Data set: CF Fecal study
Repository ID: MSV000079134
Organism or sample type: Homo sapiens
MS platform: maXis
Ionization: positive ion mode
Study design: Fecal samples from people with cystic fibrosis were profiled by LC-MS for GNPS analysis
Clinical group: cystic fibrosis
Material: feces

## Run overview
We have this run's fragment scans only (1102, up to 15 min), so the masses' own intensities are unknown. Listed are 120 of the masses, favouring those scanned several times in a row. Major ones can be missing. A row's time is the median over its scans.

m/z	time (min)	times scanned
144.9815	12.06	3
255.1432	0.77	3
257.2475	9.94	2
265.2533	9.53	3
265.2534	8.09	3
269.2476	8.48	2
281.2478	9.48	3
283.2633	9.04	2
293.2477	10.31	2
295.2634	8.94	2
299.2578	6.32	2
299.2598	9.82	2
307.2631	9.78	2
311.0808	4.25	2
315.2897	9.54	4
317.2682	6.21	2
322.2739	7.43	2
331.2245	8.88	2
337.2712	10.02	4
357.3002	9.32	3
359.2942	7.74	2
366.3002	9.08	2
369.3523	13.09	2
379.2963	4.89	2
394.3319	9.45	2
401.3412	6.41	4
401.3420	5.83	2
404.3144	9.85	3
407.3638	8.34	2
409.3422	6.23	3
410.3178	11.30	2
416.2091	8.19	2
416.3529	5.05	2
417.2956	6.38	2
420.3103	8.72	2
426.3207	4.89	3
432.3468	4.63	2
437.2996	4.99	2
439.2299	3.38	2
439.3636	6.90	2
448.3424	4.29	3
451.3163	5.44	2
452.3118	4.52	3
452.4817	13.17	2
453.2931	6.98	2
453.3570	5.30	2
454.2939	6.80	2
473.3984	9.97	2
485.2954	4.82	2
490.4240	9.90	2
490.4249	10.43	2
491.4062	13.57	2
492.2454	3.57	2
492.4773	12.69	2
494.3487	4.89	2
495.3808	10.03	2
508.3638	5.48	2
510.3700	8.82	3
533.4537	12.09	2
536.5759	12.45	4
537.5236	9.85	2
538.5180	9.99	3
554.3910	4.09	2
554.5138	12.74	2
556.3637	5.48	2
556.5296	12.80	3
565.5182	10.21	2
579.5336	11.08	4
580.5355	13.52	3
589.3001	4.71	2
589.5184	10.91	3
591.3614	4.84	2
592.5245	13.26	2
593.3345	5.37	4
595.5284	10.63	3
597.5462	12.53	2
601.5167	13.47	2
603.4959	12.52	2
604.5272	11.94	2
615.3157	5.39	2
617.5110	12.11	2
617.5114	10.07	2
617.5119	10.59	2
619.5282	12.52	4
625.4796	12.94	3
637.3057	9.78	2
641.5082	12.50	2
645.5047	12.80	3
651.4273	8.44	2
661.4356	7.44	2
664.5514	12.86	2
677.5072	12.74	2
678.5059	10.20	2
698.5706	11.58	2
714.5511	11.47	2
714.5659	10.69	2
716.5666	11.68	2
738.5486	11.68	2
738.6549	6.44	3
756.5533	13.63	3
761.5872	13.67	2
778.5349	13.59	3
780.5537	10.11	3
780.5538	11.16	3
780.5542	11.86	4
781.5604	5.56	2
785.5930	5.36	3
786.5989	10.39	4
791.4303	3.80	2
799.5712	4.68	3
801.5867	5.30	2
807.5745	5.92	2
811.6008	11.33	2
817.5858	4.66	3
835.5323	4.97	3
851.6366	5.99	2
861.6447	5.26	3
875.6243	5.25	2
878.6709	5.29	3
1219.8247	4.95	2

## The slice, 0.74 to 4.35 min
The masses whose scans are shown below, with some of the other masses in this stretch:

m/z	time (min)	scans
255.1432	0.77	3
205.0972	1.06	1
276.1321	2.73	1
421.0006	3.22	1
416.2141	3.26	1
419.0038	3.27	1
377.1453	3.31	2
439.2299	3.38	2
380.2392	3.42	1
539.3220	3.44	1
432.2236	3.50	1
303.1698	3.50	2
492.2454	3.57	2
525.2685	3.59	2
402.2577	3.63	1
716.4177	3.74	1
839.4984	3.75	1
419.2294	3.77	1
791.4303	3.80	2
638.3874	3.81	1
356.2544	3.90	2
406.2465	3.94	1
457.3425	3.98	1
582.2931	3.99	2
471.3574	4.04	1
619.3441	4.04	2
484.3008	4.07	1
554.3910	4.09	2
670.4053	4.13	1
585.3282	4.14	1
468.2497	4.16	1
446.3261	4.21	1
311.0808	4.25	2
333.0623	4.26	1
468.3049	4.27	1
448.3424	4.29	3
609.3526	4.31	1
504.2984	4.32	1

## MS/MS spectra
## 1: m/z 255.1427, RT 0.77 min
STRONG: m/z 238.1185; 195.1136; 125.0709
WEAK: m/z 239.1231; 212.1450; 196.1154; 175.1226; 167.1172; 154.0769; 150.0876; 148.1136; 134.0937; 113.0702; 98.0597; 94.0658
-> By mass alone: 113.0702 C5H9N2O+.

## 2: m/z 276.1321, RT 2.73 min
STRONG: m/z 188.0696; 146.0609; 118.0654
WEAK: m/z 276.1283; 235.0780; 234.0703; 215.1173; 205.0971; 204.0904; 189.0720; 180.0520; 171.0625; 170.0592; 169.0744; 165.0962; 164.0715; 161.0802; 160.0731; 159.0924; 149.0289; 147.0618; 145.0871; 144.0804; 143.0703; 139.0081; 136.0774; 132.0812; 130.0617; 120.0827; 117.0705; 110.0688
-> Composition C14H18N3O3+; not identified further. Confidence 1.00. Class: Carboxylic acids and derivatives.
Peak formulas, by exact mass:
m/z 117.0705 C9H9+
m/z 118.0654 C8H8N+
m/z 132.0812 C9H10N+
m/z 143.0703 C7H11O3+
m/z 144.0804 C10H10N+
m/z 170.0592 C11H8NO+
m/z 188.0696 C11H10NO2+ (loss of C3H8N2O)
m/z 205.0971 C11H13N2O2+ (loss of C3H5NO)
m/z 215.1173 C13H15N2O+ (loss of CH3NO2)

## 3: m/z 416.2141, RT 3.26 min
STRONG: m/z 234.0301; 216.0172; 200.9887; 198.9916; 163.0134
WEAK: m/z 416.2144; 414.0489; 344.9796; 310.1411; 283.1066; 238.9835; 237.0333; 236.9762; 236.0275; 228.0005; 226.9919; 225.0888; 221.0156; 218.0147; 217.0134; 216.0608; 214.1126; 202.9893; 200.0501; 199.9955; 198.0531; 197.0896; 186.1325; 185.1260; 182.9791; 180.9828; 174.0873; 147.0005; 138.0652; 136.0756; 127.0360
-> By mass alone: 138.0652 C6H8N3O+, 136.0756 C8H10NO+.

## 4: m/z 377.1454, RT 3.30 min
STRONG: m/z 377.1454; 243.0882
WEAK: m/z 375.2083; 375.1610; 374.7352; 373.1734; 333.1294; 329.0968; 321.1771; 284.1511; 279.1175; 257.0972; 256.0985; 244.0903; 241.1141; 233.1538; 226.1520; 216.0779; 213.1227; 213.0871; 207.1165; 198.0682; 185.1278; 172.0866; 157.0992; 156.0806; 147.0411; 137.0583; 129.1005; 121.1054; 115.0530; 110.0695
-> [M+H]+ of C17H20N4O6; best candidate, uncertain: Riboflavin, Cc1cc2nc3c(=O)[nH]c(=O)nc-3n(CC(O)C(O)C(O)CO)c2cc1C. Confidence 0.58. Class: Pteridines and derivatives.
Candidates for C17H20N4O6 [M+H]+, with the chance of each:
Riboflavin, Cc1cc2nc3c(=O)[nH]c(=O)nc-3n(CC(O)C(O)C(O)CO)c2cc1C (58%)
Cc1ccc2c(nc3c(=O)[nH]c(=O)nc-3n2CC(O)C(O)C(O)CO)c1C (7%)
Cc1cc2nc3[nH]c(=O)n(CC(O)C(O)C(O)CO)c(=O)c3nc2cc1C (3%)
not listed (32%)
Peak formulas, by exact mass:
m/z 115.0530 C9H7+
m/z 137.0583 C6H7N3O+•
m/z 156.0806 C11H10N+
m/z 172.0866 C10H10N3+
m/z 185.1278 C9H17N2O2+
m/z 213.0871 C9H13N2O4+
m/z 213.1227 C10H17N2O3+
m/z 216.0779 C13H12O3+•
m/z 233.1538 C15H21O2+
m/z 333.1294 C16H19N3O5+•
m/z 377.1454 C17H21N4O6+ precursor

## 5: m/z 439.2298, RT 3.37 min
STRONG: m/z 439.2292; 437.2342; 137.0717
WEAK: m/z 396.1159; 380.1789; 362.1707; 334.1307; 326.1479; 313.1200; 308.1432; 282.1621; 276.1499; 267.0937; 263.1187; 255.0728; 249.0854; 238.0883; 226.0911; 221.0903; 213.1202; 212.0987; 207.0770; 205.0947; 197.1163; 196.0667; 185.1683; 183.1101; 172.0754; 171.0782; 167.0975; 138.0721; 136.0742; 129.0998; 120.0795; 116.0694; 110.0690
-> By mass alone: 120.0795 C8H10N+, 116.0694 C5H10NO2+. Possible markers: 120.0795 (phenylalanine immonium).

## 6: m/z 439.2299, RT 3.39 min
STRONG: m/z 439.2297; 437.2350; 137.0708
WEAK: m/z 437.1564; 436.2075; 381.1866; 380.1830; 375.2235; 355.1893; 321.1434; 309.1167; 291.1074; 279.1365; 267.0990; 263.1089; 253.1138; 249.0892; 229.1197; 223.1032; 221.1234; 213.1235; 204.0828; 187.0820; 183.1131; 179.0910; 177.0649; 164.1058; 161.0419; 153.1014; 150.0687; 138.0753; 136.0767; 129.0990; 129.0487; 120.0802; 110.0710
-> By mass alone: 137.0708 C7H9N2O+, 120.0802 C8H10N+. Possible markers: 120.0802 (phenylalanine immonium).

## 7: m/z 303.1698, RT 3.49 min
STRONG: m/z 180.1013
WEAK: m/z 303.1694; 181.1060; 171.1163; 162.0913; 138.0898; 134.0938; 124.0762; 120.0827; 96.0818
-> Ion formula probably C17H23N2O3+. Confidence 0.53.
Peak formulas, by exact mass:
m/z 124.0762 C7H10NO+
m/z 162.0913 C10H12NO+
m/z 171.1163 C13H15+
m/z 180.1013 C10H14NO2+
m/z 303.1694 C17H23N2O3+ precursor

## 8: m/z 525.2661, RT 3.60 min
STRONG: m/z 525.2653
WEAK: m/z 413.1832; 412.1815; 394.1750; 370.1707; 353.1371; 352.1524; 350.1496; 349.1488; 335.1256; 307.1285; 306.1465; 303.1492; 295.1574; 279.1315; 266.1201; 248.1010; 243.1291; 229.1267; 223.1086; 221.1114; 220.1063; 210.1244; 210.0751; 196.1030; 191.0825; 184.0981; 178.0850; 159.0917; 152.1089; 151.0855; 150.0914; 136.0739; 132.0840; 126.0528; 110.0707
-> By mass alone: 150.0914 C9H12NO+, 110.0707 C5H8N3+. Possible markers: 110.0707 (histidine immonium).

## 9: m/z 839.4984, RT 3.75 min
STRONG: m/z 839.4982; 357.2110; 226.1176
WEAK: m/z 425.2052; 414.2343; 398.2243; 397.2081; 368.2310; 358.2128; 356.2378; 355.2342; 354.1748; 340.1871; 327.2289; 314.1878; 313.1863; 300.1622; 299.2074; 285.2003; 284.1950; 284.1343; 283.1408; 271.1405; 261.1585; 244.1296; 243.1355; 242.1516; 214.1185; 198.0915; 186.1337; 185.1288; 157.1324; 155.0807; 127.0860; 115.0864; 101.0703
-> By mass alone: 115.0864 C5H11N2O+, 101.0703 C4H9N2O+.

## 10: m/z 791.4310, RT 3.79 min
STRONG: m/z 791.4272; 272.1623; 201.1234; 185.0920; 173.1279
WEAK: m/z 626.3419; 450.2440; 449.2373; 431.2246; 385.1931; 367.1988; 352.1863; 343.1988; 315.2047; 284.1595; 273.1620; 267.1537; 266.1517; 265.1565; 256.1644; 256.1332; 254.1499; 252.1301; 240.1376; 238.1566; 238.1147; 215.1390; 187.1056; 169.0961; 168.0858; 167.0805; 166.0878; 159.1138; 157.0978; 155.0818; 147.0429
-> Tentatively CC(NC(=O)C(NC(=O)C(N)C(C)O)C(C)C)C(=O)NC(C)C(=O)N1CCCC1C(=O)NC(CO)C(=O)NC(C(=O)NC(Cc1ccccc1)C(=O)O)C(C)C or a related isomer (C37H58N8O11, [M+H]+). Confidence 0.51. Class: Polypeptides.
Candidates for C37H58N8O11 [M+H]+, with the chance of each:
CC(NC(=O)C(NC(=O)C(N)C(C)O)C(C)C)C(=O)NC(C)C(=O)N1CCCC1C(=O)NC(CO)C(=O)NC(C(=O)NC(Cc1ccccc1)C(=O)O)C(C)C (41%)
CC(C)CC(NC(=O)C(N)CO)C(=O)NC(C)C(=O)NC(C)C(=O)N1CCCC1C(=O)NC(CO)C(=O)NC(C(=O)NC(Cc1ccccc1)C(=O)O)C(C)C (in silico) (4%)
not listed (55%)
Peak formulas, by exact mass:
m/z 147.0429 C9H7O2+
m/z 155.0818 C7H11N2O2+
m/z 167.0805 C8H11N2O2+
m/z 169.0961 C8H13N2O2+
m/z 173.1279 C8H17N2O2+
m/z 185.0920 C8H13N2O3+
m/z 201.1234 C9H17N2O3+
m/z 215.1390 C10H19N2O3+
m/z 238.1147 C6H16N5O5+
m/z 238.1566 C14H22O3+•
m/z 240.1376 C16H18NO+
m/z 252.1301 C7H18N5O5+
m/z 254.1499 C12H20N3O3+
m/z 256.1332 C16H18NO2+
m/z 256.1644 C12H22N3O3+
m/z 791.4272 C37H59N8O11+ precursor

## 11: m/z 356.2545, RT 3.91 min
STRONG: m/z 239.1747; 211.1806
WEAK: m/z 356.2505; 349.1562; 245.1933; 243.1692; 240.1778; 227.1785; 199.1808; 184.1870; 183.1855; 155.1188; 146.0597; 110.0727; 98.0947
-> Likely formula C18H33N3O4 ([M+H]+, ion C18H34N3O4+). Confidence 0.78.
Peak formulas, by exact mass:
m/z 146.0597 C9H8NO+
m/z 183.1855 C11H23N2+
m/z 199.1808 C11H23N2O+
m/z 211.1806 C12H23N2O+
m/z 227.1785 C17H23+
m/z 239.1747 C13H23N2O2+
m/z 243.1692 C12H23N2O3+
m/z 356.2505 C18H34N3O4+ precursor

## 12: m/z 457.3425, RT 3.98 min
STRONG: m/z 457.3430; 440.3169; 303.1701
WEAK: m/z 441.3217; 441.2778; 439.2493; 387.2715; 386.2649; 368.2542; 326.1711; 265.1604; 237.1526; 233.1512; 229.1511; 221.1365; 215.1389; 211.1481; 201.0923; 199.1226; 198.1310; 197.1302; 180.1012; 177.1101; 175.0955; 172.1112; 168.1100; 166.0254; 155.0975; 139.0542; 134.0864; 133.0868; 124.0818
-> Ion formula probably C28H45N2O3+.

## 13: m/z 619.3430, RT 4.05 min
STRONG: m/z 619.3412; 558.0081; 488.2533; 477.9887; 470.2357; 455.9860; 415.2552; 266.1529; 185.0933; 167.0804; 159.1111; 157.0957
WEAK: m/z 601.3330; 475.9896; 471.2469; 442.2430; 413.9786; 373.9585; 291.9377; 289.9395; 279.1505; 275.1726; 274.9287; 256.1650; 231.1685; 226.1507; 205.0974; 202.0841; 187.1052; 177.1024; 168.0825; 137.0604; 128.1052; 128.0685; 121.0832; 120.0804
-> Ion formula probably C30H47N6O8+. Confidence 0.74.
Peak formulas, by exact mass:
m/z 120.0804 C8H10N+
m/z 167.0804 C8H11N2O2+
m/z 177.1024 C10H13N2O+
m/z 185.0933 C11H11N3+•
m/z 205.0974 C11H13N2O2+
m/z 226.1507 C6H20N5O4+
m/z 256.1650 C12H22N3O3+
m/z 266.1529 C18H20NO+
m/z 415.2552 C19H35N4O6+
m/z 470.2357 C21H34N4O8+•
m/z 488.2533 C29H34N3O4+
m/z 601.3330 C30H45N6O7+ (loss of H2O)
m/z 619.3412 C30H47N6O8+ precursor

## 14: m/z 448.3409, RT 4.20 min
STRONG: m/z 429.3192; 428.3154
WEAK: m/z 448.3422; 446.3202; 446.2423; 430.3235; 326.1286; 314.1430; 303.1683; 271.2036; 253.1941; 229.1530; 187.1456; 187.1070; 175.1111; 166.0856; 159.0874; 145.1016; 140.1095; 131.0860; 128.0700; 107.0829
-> Ion formula probably C27H46NO4+.

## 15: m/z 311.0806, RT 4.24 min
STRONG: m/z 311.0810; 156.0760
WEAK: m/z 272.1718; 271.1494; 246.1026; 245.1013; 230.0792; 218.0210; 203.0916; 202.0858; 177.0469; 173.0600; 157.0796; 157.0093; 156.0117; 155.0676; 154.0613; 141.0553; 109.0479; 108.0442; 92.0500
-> Likely Sulfadimethoxine, COc1cc(NS(=O)(=O)c2ccc(N)cc2)nc(OC)n1 (C12H14N4O4S, [M+H]+). Confidence 0.78. Class: Benzene and substituted derivatives.
Candidates for C12H14N4O4S [M+H]+, with the chance of each:
Sulfadimethoxine, COc1cc(NS(=O)(=O)c2ccc(N)cc2)nc(OC)n1 (78%)
sulphamoprine, COc1cc(OC)nc(NS(=O)(=O)c2ccc(N)cc2)n1 (9%)
Sulfadoxine, COc1ncnc(NS(=O)(=O)c2ccc(N)cc2)c1OC (5%)
not listed (8%)
Peak formulas, by exact mass:
m/z 92.0500 C6H6N+ from *c1ccc(N)cc1
m/z 108.0442 C6H6NO+
m/z 154.0613 C6H8N3O2+ from *Nc1cc(OC)nc(OC)n1
m/z 156.0117 C6H6NO2S+ from *S(=O)(=O)c1ccc(N)cc1
m/z 156.0760 C6H10N3O2+ from *Nc1cc(OC)nc(OC)n1
m/z 177.0469 C9H9N2S+
m/z 203.0916 C10H11N4O+
m/z 245.1013 C12H13N4O2+ (loss of H2O2S)
m/z 311.0810 C12H15N4O4S+ precursor

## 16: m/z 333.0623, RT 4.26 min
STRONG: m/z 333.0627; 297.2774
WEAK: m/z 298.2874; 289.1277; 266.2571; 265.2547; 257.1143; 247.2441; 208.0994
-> Elutes with scan 15, and together they fit one molecule, C12H14N4O4S, as [M+H]+ there and [M+Na]+ here. That would make the ion C12H14N4NaO4S+.

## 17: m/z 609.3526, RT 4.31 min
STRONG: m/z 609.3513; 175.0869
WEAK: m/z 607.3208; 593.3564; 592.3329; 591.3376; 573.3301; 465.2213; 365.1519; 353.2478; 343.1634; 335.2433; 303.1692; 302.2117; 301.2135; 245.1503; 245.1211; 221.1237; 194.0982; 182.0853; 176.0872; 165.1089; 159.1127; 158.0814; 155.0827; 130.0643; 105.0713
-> Mass differences fit 2 H2O to 573.3301. By mass alone: 158.0814 C7H12NO3+, 130.0643 C9H8N+. Possible markers: 130.0643 (indole methylene).

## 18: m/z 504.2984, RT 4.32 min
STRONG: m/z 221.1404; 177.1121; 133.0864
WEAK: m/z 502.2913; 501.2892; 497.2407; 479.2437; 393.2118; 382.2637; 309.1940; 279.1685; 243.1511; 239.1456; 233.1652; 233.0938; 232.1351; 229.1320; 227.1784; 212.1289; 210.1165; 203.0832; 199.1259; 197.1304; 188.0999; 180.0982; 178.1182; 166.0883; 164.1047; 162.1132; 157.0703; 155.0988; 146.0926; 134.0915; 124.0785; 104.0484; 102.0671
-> By mass alone: 133.0864 C6H13O3+, 104.0484 C7H6N+. Possible markers: 133.0864 (polyethylene glycol unit).

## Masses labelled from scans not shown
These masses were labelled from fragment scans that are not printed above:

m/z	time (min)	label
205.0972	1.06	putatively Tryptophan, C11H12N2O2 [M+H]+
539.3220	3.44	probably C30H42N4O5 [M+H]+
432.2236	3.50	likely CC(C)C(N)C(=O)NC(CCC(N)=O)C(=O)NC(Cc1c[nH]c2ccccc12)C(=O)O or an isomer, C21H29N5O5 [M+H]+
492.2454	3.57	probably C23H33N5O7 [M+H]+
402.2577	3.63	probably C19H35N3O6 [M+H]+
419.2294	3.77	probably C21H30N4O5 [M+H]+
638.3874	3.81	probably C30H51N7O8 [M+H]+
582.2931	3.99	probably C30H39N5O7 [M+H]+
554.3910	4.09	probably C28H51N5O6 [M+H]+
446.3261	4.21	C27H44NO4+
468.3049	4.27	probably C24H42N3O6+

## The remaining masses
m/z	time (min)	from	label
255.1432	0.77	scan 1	unassigned
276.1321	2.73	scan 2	C14H18N3O3+
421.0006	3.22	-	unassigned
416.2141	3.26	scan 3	unassigned
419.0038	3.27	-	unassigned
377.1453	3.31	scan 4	tentatively Riboflavin, C17H20N4O6 [M+H]+
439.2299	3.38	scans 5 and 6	unassigned
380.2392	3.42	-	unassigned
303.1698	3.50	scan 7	tentatively C17H23N2O3+
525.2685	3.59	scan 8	unassigned
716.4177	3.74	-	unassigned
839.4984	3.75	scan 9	unassigned
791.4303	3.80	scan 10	tentatively CC(NC(=O)C(NC(=O)C(N)C(C)O)C(C)C)C(=O)NC(C)C(=O)N1CCCC1C(=O)NC(CO)C(=O)NC(C(=O)NC(Cc1ccccc1)C(=O)O)C(C)C or an isomer, C37H58N8O11 [M+H]+
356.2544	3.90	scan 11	probably C18H33N3O4 [M+H]+
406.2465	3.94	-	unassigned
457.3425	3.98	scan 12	tentatively C28H45N2O3+
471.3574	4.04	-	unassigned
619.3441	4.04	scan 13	tentatively C30H47N6O8+
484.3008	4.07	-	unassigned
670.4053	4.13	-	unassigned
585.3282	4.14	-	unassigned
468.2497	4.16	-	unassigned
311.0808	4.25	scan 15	likely Sulfadimethoxine, C12H14N4O4S [M+H]+, often an added standard
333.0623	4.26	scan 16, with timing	probably [M+Na]+ of the molecule that gives 311.0808 (likely Sulfadimethoxine), often an added standard
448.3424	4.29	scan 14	tentatively C27H46NO4+
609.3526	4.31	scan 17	unassigned
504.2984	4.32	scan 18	unassigned

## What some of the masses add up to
- At 4.25 min, 2 masses probably come from one molecule, likely Sulfadimethoxine (C12H14N4O4S), often an added standard: 311.0808 [M+H]+ and 333.0623 [M+Na]+.